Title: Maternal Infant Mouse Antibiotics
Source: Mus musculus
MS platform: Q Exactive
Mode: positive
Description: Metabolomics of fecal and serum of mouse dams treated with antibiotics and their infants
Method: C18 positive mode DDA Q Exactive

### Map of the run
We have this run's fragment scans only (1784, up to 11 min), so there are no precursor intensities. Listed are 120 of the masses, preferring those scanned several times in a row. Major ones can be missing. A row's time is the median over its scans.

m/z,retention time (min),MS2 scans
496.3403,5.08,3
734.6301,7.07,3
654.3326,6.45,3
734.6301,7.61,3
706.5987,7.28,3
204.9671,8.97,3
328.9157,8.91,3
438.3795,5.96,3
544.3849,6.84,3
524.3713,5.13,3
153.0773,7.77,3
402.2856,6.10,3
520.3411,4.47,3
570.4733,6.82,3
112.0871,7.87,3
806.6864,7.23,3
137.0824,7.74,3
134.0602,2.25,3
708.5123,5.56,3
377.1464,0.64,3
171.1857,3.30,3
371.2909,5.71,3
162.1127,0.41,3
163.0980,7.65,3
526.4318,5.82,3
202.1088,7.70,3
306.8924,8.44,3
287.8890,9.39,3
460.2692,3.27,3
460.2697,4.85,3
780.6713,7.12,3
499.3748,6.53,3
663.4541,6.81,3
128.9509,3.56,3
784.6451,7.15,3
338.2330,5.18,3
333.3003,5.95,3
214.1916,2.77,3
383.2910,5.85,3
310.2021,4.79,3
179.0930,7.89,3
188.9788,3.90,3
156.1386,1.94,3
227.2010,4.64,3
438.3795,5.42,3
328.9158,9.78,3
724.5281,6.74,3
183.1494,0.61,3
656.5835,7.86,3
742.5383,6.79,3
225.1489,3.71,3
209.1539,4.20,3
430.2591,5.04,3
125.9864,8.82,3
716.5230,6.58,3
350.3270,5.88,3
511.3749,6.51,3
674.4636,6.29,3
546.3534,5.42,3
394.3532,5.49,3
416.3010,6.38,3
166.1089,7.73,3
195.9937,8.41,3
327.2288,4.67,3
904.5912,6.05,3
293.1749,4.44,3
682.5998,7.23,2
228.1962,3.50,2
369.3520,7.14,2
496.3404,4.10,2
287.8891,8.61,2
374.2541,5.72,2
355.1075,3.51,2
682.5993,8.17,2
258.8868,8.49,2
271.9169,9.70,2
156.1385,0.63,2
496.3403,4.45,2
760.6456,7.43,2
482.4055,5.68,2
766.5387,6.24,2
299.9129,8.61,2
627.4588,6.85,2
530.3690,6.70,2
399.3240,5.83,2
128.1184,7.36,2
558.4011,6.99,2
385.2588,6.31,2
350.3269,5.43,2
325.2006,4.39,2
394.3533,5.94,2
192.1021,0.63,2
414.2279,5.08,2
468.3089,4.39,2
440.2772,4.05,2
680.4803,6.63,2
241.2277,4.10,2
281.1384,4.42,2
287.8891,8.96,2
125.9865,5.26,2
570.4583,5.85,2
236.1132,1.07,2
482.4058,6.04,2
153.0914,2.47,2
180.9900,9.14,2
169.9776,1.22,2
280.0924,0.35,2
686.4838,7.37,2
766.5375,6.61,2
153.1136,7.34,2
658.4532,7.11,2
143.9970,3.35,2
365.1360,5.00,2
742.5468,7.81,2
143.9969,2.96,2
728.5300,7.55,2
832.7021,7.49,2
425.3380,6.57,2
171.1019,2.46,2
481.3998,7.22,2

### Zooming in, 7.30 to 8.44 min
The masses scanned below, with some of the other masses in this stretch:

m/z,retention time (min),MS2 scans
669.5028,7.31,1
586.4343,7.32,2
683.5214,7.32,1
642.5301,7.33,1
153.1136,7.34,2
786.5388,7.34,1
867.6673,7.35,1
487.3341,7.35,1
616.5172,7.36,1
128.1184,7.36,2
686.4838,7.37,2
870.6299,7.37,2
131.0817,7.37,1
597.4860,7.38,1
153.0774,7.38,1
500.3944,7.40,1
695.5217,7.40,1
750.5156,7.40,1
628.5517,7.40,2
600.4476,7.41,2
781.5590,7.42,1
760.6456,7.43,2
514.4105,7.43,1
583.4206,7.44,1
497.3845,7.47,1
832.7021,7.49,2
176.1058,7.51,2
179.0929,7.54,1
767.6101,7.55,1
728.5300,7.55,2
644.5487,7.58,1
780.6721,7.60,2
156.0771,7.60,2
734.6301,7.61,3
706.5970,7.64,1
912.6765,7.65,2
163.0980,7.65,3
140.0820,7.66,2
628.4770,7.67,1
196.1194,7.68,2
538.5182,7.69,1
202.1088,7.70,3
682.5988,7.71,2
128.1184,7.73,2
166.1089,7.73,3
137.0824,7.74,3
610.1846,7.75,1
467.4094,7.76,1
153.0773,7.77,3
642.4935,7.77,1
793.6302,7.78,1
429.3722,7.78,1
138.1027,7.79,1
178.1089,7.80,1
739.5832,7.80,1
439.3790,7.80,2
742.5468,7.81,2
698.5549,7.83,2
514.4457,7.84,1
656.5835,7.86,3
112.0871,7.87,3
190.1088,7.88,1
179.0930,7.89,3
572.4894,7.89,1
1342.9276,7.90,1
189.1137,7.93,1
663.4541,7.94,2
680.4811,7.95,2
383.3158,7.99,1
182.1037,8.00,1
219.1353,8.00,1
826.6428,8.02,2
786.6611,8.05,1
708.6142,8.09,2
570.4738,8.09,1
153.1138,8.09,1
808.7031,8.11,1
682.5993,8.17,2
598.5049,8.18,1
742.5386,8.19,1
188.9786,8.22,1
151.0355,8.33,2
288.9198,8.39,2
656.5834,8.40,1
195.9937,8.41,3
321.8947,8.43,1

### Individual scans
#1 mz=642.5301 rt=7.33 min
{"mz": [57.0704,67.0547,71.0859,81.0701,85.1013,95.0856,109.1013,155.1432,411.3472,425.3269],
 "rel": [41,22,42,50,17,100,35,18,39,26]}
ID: Best ion formula, uncertain: C37H72NO7+.
Annotated peaks: m/z 425.3269 C25H45O5+ | m/z 411.3472 C25H47O4+ | m/z 155.1432 C10H19O+ | m/z 109.1013 C8H13+ | m/z 95.0856 C7H11+ | m/z 85.1013 C6H13+ | m/z 81.0701 C6H9+ | m/z 71.0859 C5H11+ | m/z 67.0547 C5H7+ | m/z 57.0704 C4H9+

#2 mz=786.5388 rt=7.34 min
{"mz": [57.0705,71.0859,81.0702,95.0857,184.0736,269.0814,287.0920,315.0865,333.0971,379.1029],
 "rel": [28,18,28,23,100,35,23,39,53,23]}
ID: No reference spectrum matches. No formula scored well. Low-mass fragments fit 95.0857 C7H11+, 81.0702 C6H9+, 71.0859 C5H11+, 57.0705 C4H9+.

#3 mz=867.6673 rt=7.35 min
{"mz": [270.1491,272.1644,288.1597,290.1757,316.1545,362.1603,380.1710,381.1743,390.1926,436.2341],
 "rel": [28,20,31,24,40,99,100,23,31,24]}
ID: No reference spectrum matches. No formula scored well.

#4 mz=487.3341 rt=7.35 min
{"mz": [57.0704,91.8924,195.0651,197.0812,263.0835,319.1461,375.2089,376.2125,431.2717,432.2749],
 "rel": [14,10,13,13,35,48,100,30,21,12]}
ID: Likely formula C30H47O3P ([M+H]+, ion C30H48O3P+). (p = 0.78). Likely class: Benzene and substituted derivatives.
Annotated peaks: m/z 431.2717 C26H40O3P+ loss of C4H8 | m/z 375.2089 C22H32O3P+ loss of C8H16 | m/z 319.1461 C18H24O3P+ loss of C12H24 | m/z 263.0835 C14H16O3P+ | m/z 57.0704 C4H9+
Candidates for C30H47O3P [M+H]+, with the chance of each: CCP(=O)(Oc1ccc(C(C)(C)C)cc1C(C)(C)C)Oc1ccc(C(C)(C)C)cc1C(C)(C)C (in silico), p=13% | bis(2,4-ditert-butylphenyl) ethyl phosphite, CCOP(Oc1ccc(C(C)(C)C)cc1C(C)(C)C)Oc1ccc(C(C)(C)C)cc1C(C)(C)C, p=6% | bis(2,4-ditert-butyl-6-methylphenyl) hydrogen phosphite, Cc1cc(C(C)(C)C)cc(C(C)(C)C)c1OP(O)Oc1c(C)cc(C(C)(C)C)cc1C(C)(C)C, p=4% | other, p=77%

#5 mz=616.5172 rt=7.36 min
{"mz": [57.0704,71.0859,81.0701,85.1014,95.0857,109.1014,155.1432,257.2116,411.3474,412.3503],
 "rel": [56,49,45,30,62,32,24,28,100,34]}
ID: Best ion formula, uncertain: C35H70NO7+.
Annotated peaks: m/z 411.3474 C25H47O4+ | m/z 257.2116 C15H29O3+ | m/z 155.1432 C10H19O+ | m/z 109.1014 C8H13+ | m/z 95.0857 C7H11+ | m/z 85.1014 C6H13+ | m/z 81.0701 C6H9+ | m/z 71.0859 C5H11+ | m/z 57.0704 C4H9+

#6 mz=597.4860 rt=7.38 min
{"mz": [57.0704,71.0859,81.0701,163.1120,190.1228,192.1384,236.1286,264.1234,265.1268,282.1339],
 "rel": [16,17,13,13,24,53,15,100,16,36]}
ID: Best ion formula, uncertain: C37H66NaO4+. This ion alone may not settle the call. Much of the strong signal is not assigned to this ion.

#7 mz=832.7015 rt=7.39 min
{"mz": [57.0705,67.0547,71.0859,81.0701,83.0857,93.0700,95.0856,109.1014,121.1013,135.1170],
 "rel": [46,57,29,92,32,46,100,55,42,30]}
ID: Best ion formula, uncertain: C51H94NO7+.
Annotated peaks: m/z 135.1170 C10H15+ | m/z 121.1013 C9H13+ | m/z 109.1014 C8H13+ | m/z 95.0856 C7H11+ | m/z 93.0700 C7H9+ | m/z 83.0857 C6H11+ | m/z 81.0701 C6H9+ | m/z 71.0859 C5H11+ | m/z 67.0547 C5H7+ | m/z 57.0705 C4H9+

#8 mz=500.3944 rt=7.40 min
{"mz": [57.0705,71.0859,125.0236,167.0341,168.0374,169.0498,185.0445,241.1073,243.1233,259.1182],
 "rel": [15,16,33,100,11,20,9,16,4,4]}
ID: Likely formula C28H50O6 ([M+NH4]+, ion C28H54NO6+). A better scan would help confirm this. (p = 0.75).
Annotated peaks: m/z 259.1182 C12H19O6+ | m/z 243.1233 C12H19O5+ | m/z 241.1073 C12H17O5+ | m/z 185.0445 C8H9O5+ | m/z 169.0498 C8H9O4+ | m/z 167.0341 C8H7O4+ | m/z 125.0236 C6H5O3+ | m/z 71.0859 C5H11+ | m/z 57.0705 C4H9+

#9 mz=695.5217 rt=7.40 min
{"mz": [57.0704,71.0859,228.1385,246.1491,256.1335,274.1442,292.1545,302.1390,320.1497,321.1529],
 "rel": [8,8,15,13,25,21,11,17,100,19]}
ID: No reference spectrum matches. No formula scored well. Low-mass fragments fit 71.0859 C5H11+, 57.0704 C4H9+.

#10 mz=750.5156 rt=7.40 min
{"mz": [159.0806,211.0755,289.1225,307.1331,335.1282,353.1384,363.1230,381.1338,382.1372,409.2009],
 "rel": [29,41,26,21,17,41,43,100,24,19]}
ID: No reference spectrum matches. No formula scored well.

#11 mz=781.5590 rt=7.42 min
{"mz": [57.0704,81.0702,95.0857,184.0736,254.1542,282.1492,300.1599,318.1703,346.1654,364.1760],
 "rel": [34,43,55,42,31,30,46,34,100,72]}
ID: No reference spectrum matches. No formula scored well. Low-mass fragments fit 95.0857 C7H11+, 81.0702 C6H9+, 57.0704 C4H9+.

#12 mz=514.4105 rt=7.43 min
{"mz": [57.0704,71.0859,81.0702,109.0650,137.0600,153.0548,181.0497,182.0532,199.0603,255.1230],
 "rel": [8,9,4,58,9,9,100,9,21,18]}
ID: Best ion formula, uncertain: C29H56NO6+. This ion alone may not settle the call. (p = 0.62).
Annotated peaks: m/z 255.1230 C13H19O5+ | m/z 199.0603 C9H11O5+ | m/z 181.0497 C9H9O4+ | m/z 153.0548 C8H9O3+ | m/z 137.0600 C8H9O2+ | m/z 109.0650 C7H9O+ | m/z 81.0702 C6H9+ | m/z 71.0859 C5H11+ | m/z 57.0704 C4H9+

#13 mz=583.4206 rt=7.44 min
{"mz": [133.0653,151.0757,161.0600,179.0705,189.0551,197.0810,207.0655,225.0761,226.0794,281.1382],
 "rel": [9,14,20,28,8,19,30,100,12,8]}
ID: Best ion formula, uncertain: C33H59O8+. This ion alone may not settle the call. (p = 0.71).
Annotated peaks: m/z 281.1382 C15H21O5+ | m/z 225.0761 C11H13O5+ | m/z 207.0655 C11H11O4+ | m/z 197.0810 C10H13O4+ | m/z 189.0551 C11H9O3+ | m/z 179.0705 C10H11O3+ | m/z 161.0600 C10H9O2+ | m/z 151.0757 C9H11O2+ | m/z 133.0653 C9H9O+

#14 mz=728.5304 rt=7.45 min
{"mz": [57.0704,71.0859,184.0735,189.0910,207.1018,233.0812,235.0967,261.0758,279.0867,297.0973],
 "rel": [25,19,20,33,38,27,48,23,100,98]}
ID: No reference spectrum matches. No formula scored well. Low-mass fragments fit 71.0859 C5H11+, 57.0704 C4H9+.

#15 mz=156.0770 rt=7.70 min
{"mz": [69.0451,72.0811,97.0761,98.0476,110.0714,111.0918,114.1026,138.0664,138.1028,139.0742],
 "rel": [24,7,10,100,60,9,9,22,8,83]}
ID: Likely formula C6H9N3O2 ([M+H]+, ion C6H10N3O2+). (p = 0.88).
Annotated peaks: m/z 139.0742 C6H9N3O+• | m/z 138.0664 C6H8N3O+ loss of H2O | m/z 110.0714 C5H8N3+ loss of CH2O2 | m/z 97.0761 C5H9N2+ loss of CHNO2 | m/z 72.0811 C4H10N+ loss of C2N2O2 | m/z 69.0451 C3H5N2+ loss of C3H5NO2

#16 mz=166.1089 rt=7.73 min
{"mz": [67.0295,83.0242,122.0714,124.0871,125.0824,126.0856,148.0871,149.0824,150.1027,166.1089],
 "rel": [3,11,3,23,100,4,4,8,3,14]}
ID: Composition C7H12N5+; not identified further. (p = 1.00).
Annotated peaks: m/z 166.1089 C7H12N5+ (precursor) | m/z 149.0824 C7H9N4+ loss of NH3 | m/z 125.0824 C5H9N4+ loss of C2H3N | m/z 124.0871 C6H10N3+ loss of CH2N2

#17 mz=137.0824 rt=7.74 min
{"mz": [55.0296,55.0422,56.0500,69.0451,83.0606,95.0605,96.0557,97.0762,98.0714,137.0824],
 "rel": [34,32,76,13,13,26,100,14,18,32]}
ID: Composition C6H9N4+; not identified further. (p = 0.99).
Annotated peaks: m/z 137.0824 C6H9N4+ (precursor) | m/z 98.0714 C4H8N3+ loss of C2HN | m/z 97.0762 C5H9N2+ loss of CN2 | m/z 96.0557 C4H6N3+ loss of C2H3N | m/z 95.0605 C5H7N2+ loss of CH2N2 | m/z 83.0606 C4H7N2+ loss of C2H2N2 | m/z 69.0451 C3H5N2+ loss of C3H4N2 | m/z 56.0500 C3H6N+ loss of C3H3N3 | m/z 55.0296 C2H3N2+ loss of C4H6N2

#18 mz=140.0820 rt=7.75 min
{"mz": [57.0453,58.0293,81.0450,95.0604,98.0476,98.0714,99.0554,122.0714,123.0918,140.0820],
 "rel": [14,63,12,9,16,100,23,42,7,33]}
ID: Likely formula C6H9N3O ([M+H]+, ion C6H10N3O+). (p = 0.84).
Annotated peaks: m/z 140.0820 C6H10N3O+ (precursor) | m/z 122.0714 C6H8N3+ loss of H2O | m/z 99.0554 C4H7N2O+ loss of C2H3N | m/z 98.0714 C4H8N3+ loss of C2H2O | m/z 95.0604 C5H7N2+ loss of CH3NO | m/z 81.0450 C4H5N2+ loss of C2H5NO | m/z 58.0293 C2H4NO+ loss of C4H6N2 | m/z 57.0453 C2H5N2+ loss of C4H5NO

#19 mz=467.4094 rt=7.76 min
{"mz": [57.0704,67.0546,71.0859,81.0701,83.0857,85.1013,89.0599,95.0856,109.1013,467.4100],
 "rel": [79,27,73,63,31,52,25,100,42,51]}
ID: Best ion formula, uncertain: C29H55O4+.
Annotated peaks: m/z 467.4100 C29H55O4+ (precursor) | m/z 109.1013 C8H13+ | m/z 95.0856 C7H11+ | m/z 85.1013 C6H13+ | m/z 83.0857 C6H11+ | m/z 81.0701 C6H9+ | m/z 71.0859 C5H11+ | m/z 67.0546 C5H7+ | m/z 57.0704 C4H9+

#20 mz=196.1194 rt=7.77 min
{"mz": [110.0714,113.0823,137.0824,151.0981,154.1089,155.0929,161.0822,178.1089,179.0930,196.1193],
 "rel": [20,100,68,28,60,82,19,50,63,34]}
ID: Composition C8H14N5O+; not identified further. (p = 0.98).
Annotated peaks: m/z 196.1193 C8H14N5O+ (precursor) | m/z 179.0930 C8H11N4O+ loss of NH3 | m/z 178.1089 C8H12N5+ loss of H2O | m/z 161.0822 C8H9N4+ loss of H2O + NH3 | m/z 155.0929 C6H11N4O+ loss of C2H3N | m/z 154.1089 C6H12N5+ loss of C2H2O | m/z 151.0981 C7H11N4+ loss of CH3NO | m/z 137.0824 C6H9N4+ loss of C2H5NO | m/z 113.0823 C4H9N4+ loss of C4H5NO | m/z 110.0714 C5H8N3+ loss of C3H6N2O

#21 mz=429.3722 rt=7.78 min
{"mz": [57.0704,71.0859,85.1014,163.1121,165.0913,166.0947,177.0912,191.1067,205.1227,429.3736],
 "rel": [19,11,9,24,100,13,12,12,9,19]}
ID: Composition C29H49O2+; not identified further. (p = 0.98). Likely class: Prenol lipids.
Annotated peaks: m/z 429.3736 C29H49O2+ (precursor) | m/z 205.1227 C13H17O2+ | m/z 191.1067 C12H15O2+ | m/z 177.0912 C11H13O2+ | m/z 165.0913 C10H13O2+ | m/z 163.1121 C11H15O+ | m/z 85.1014 C6H13+ | m/z 71.0859 C5H11+ | m/z 57.0704 C4H9+
Candidates for C29H48O2 [M+H]+, with the chance of each: Cc1c(C)c2c(c(C)c1O)CCC(C)(C=CCC(C)CCCC(C)CCCC(C)C)O2, p=26% | other, p=74%

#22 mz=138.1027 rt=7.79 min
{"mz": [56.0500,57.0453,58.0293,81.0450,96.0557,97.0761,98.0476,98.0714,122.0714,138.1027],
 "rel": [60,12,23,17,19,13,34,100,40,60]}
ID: Composition C7H12N3+; not identified further. (p = 1.00).
Annotated peaks: m/z 138.1027 C7H12N3+ (precursor) | m/z 122.0714 C6H8N3+ loss of CH4 | m/z 98.0714 C4H8N3+ loss of C3H4 | m/z 97.0761 C5H9N2+ loss of C2H3N | m/z 96.0557 C4H6N3+ loss of C3H6 | m/z 81.0450 C4H5N2+ loss of C3H7N | m/z 57.0453 C2H5N2+ loss of C5H7N | m/z 56.0500 C3H6N+ loss of C4H6N2

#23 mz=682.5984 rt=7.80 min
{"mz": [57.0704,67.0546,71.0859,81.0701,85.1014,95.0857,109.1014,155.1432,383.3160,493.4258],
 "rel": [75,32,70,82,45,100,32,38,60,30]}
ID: Lipid: TG 38:1 (C41H76O6, [M+NH4]+).
Annotated peaks: m/z 493.4258 C31H57O4+ loss of C10H23NO2 | m/z 383.3160 C23H43O4+ | m/z 155.1432 C10H19O+ | m/z 109.1014 C8H13+ | m/z 95.0857 C7H11+ | m/z 85.1014 C6H13+ | m/z 81.0701 C6H9+ | m/z 71.0859 C5H11+ | m/z 67.0546 C5H7+ | m/z 57.0704 C4H9+

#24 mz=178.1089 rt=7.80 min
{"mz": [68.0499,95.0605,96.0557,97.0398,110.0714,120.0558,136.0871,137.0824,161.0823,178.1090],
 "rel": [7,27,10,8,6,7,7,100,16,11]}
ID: Composition C8H12N5+; not identified further. (p = 1.00).
Annotated peaks: m/z 178.1090 C8H12N5+ (precursor) | m/z 161.0823 C8H9N4+ loss of NH3 | m/z 137.0824 C6H9N4+ loss of C2H3N | m/z 136.0871 C7H10N3+ loss of CH2N2 | m/z 120.0558 C6H6N3+ loss of C2H6N2 | m/z 110.0714 C5H8N3+ loss of C3H4N2 | m/z 96.0557 C4H6N3+ loss of C4H6N2 | m/z 95.0605 C5H7N2+ loss of C3H5N3 | m/z 68.0499 C4H6N+ loss of C4H6N4

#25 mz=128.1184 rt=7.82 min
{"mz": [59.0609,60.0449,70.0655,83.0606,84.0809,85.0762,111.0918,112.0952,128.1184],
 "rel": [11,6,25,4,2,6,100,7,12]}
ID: Composition C6H14N3+; not identified further. (p = 1.00).
Annotated peaks: m/z 128.1184 C6H14N3+ (precursor) | m/z 111.0918 C6H11N2+ loss of NH3 | m/z 85.0762 C4H9N2+ loss of C2H5N | m/z 70.0655 C4H8N+ loss of C2H6N2 | m/z 59.0609 C2H7N2+ loss of C4H7N
Candidates for C6H13N3 [M+H]+, with the chance of each: 2-(2-methyl-4,5-dihydroimidazol-1-yl)ethanamine, CC1=NCCN1CCN, p=10% | other, p=90%

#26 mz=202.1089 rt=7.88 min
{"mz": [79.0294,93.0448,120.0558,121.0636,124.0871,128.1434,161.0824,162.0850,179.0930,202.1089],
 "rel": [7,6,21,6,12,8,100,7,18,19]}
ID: Composition C10H12N5+; not identified further. (p = 0.99).
Annotated peaks: m/z 202.1089 C10H12N5+ (precursor) | m/z 161.0824 C8H9N4+ loss of C2H3N | m/z 124.0871 C6H10N3+ loss of C4H2N2 | m/z 120.0558 C6H6N3+ loss of C4H6N2 | m/z 93.0448 C5H5N2+ loss of C5H7N3 | m/z 79.0294 C4H3N2+ loss of C6H9N3

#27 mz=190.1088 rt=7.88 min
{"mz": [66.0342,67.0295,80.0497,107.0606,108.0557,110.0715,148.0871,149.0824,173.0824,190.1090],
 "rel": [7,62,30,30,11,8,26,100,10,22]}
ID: Composition C9H12N5+; not identified further. (p = 0.99).
Annotated peaks: m/z 190.1090 C9H12N5+ (precursor) | m/z 173.0824 C9H9N4+ loss of NH3 | m/z 149.0824 C7H9N4+ loss of C2H3N | m/z 148.0871 C8H10N3+ loss of CH2N2 | m/z 110.0715 C5H8N3+ loss of C4H4N2 | m/z 108.0557 C5H6N3+ loss of C4H6N2 | m/z 107.0606 C6H7N2+ loss of C3H5N3 | m/z 80.0497 C5H6N+ loss of C4H6N4 | m/z 67.0295 C3H3N2+ loss of C6H9N3 | m/z 66.0342 C4H4N+ loss of C5H8N4

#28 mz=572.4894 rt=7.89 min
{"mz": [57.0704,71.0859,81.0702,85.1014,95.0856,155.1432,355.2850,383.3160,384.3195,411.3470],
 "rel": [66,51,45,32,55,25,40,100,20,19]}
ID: Level 3: TG 30:0 | C33H62O6 | [M+NH4]+.
Annotated peaks: m/z 411.3470 C25H47O4+ loss of C8H19NO2 | m/z 383.3160 C23H43O4+ loss of C10H23NO2 | m/z 355.2850 C21H39O4+ | m/z 155.1432 C10H19O+ | m/z 95.0856 C7H11+ | m/z 85.1014 C6H13+ | m/z 81.0702 C6H9+ | m/z 71.0859 C5H11+ | m/z 57.0704 C4H9+

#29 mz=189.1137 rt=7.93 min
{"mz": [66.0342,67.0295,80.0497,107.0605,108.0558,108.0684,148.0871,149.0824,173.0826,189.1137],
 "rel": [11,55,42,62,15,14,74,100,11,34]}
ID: Best ion formula, uncertain: C10H13N4+. (p = 0.69).
Annotated peaks: m/z 189.1137 C10H13N4+ (precursor) | m/z 173.0826 C9H9N4+ loss of CH4 | m/z 149.0824 C7H9N4+ loss of C3H4 | m/z 148.0871 C8H10N3+ loss of C2H3N | m/z 108.0684 C6H8N2+• | m/z 108.0558 C5H6N3+ loss of C5H7N | m/z 107.0605 C6H7N2+ loss of C4H6N2 | m/z 80.0497 C5H6N+ loss of C5H7N3 | m/z 67.0295 C3H3N2+ loss of C7H10N2 | m/z 66.0342 C4H4N+ loss of C6H9N3

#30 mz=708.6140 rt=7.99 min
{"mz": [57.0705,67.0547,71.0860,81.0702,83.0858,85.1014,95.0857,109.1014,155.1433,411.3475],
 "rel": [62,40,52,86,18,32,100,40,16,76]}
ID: [M+NH4]+ of TG 40:2, C43H78O6 (rule-based lipid annotation).
Annotated peaks: m/z 411.3475 C25H47O4+ | m/z 155.1433 C10H19O+ | m/z 109.1014 C8H13+ | m/z 95.0857 C7H11+ | m/z 85.1014 C6H13+ | m/z 83.0858 C6H11+ | m/z 81.0702 C6H9+ | m/z 71.0860 C5H11+ | m/z 67.0547 C5H7+ | m/z 57.0705 C4H9+

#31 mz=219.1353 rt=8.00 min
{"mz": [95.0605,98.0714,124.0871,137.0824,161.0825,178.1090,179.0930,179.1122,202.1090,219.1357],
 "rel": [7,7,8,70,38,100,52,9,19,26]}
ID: Composition C10H15N6+; not identified further. (p = 1.00).
Annotated peaks: m/z 219.1357 C10H15N6+ (precursor) | m/z 202.1090 C10H12N5+ loss of NH3 | m/z 178.1090 C8H12N5+ loss of C2H3N | m/z 161.0825 C8H9N4+ loss of C2H6N2 | m/z 137.0824 C6H9N4+ loss of C4H6N2 | m/z 124.0871 C6H10N3+ loss of C4H5N3 | m/z 98.0714 C4H8N3+ loss of C6H7N3 | m/z 95.0605 C5H7N2+ loss of C5H8N4

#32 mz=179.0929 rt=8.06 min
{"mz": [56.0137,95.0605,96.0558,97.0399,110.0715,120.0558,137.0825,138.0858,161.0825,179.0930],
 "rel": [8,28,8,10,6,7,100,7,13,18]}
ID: Composition C8H11N4O+; not identified further. (p = 0.96).
Annotated peaks: m/z 179.0930 C8H11N4O+ (precursor) | m/z 161.0825 C8H9N4+ loss of H2O | m/z 137.0825 C6H9N4+ loss of C2H2O | m/z 120.0558 C6H6N3+ loss of C2H5NO | m/z 110.0715 C5H8N3+ loss of C3H3NO | m/z 97.0399 C4H5N2O+ loss of C4H6N2 | m/z 96.0558 C4H6N3+ loss of C4H5NO | m/z 95.0605 C5H7N2+ loss of C3H4N2O | m/z 56.0137 C2H2NO+ loss of C6H9N3

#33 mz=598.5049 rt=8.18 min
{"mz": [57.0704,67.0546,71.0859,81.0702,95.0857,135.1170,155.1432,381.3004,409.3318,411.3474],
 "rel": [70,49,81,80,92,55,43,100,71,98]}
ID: triacylglycerol; TG 32:1; C35H64O6; [M+NH4]+.
Annotated peaks: m/z 411.3474 C25H47O4+ loss of C10H21NO2 | m/z 409.3318 C25H45O4+ loss of C10H23NO2 | m/z 381.3004 C23H41O4+ | m/z 155.1432 C10H19O+ | m/z 135.1170 C10H15+ | m/z 95.0857 C7H11+ | m/z 81.0702 C6H9+ | m/z 71.0859 C5H11+ | m/z 67.0546 C5H7+ | m/z 57.0704 C4H9+

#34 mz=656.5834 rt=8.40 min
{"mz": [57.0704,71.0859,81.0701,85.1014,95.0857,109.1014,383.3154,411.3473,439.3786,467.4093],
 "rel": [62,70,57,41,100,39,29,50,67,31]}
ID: [M+NH4]+ of TG 36:0, C39H74O6 (rule-based lipid annotation).
Annotated peaks: m/z 467.4093 C29H55O4+ loss of C10H23NO2 | m/z 439.3786 C27H51O4+ | m/z 411.3473 C25H47O4+ | m/z 383.3154 C23H43O4+ | m/z 109.1014 C8H13+ | m/z 95.0857 C7H11+ | m/z 85.1014 C6H13+ | m/z 81.0701 C6H9+ | m/z 71.0859 C5H11+ | m/z 57.0704 C4H9+

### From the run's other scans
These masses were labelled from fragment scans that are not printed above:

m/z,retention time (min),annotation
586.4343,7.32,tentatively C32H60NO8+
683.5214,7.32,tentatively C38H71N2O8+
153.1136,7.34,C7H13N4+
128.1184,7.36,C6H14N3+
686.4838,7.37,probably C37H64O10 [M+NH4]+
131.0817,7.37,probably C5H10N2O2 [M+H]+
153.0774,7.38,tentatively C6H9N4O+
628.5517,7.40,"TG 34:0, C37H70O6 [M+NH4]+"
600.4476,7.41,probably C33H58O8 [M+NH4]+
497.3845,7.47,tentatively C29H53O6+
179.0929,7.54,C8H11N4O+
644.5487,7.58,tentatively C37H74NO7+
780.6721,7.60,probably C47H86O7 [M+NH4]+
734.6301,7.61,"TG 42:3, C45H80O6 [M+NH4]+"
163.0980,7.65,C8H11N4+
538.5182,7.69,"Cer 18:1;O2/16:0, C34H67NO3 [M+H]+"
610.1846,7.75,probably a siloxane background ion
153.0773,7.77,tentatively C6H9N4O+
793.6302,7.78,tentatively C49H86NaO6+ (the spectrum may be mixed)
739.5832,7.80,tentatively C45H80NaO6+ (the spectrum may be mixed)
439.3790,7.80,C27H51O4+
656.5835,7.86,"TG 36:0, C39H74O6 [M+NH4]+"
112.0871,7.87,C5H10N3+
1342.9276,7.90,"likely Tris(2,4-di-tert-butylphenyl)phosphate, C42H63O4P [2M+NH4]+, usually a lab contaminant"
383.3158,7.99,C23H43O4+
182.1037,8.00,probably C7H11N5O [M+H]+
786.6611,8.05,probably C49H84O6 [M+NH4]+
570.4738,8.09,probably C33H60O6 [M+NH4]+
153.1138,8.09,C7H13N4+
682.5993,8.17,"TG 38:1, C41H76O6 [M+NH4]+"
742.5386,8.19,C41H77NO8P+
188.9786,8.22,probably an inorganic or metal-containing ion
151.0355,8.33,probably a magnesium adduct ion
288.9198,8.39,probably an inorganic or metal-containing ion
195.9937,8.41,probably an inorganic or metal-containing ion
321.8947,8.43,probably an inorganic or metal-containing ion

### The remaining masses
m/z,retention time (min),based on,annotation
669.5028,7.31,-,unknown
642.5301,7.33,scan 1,tentatively C37H72NO7+
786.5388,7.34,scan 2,unknown
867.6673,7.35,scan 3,unknown
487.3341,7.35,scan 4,probably C30H47O3P [M+H]+
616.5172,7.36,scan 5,tentatively C35H70NO7+
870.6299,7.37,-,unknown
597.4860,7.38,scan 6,tentatively C37H66NaO4+ (the spectrum may be mixed)
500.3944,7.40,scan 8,probably C28H50O6 [M+NH4]+
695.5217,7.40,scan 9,unknown
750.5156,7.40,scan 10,unknown
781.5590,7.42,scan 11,unknown
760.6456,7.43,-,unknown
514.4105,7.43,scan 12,tentatively C29H56NO6+
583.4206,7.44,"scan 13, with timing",probably [M+H]+ of the molecule that gives 600.4476 (C33H58O8)
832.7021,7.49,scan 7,tentatively C51H94NO7+
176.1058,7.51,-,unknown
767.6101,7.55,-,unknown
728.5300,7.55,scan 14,unknown
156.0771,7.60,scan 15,probably C6H9N3O2 [M+H]+
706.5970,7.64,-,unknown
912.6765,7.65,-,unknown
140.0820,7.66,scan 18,probably C6H9N3O [M+H]+
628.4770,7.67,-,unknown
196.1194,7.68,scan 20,C8H14N5O+
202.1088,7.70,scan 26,C10H12N5+
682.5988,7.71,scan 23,"TG 38:1, C41H76O6 [M+NH4]+"
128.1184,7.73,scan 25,C6H14N3+
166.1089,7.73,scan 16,C7H12N5+
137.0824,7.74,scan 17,C6H9N4+
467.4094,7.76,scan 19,tentatively C29H55O4+
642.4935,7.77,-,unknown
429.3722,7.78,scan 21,C29H49O2+
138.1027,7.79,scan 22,C7H12N3+
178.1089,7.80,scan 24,C8H12N5+
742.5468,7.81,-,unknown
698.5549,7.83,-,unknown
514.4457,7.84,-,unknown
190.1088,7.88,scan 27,C9H12N5+
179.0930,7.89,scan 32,C8H11N4O+
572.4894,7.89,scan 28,"TG 30:0, C33H62O6 [M+NH4]+"
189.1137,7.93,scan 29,tentatively C10H13N4+
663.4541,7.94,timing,"probably [M+H]+ of the molecule that gives 1342.9276 (likely Tris(2,4-di-tert-butylphenyl)phosphate), usually a lab contaminant"
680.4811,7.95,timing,"probably [M+NH4]+ of the molecule that gives 1342.9276 (likely Tris(2,4-di-tert-butylphenyl)phosphate), usually a lab contaminant"
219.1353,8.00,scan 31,C10H15N6+
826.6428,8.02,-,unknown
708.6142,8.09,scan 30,"TG 40:2, C43H78O6 [M+NH4]+"
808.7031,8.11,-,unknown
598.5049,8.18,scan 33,"TG 32:1, C35H64O6 [M+NH4]+"
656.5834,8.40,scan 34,"TG 36:0, C39H74O6 [M+NH4]+"

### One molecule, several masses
- At 7.41 min, 2 masses probably come from one molecule, C33H58O8: 600.4476 [M+NH4]+ and 583.4206 [M+H]+.
- At 7.90 min, 3 masses probably come from one molecule, likely Tris(2,4-di-tert-butylphenyl)phosphate (C42H63O4P), usually a lab contaminant: 1342.9276 [2M+NH4]+, 663.4541 [M+H]+ and 680.4811 [M+NH4]+.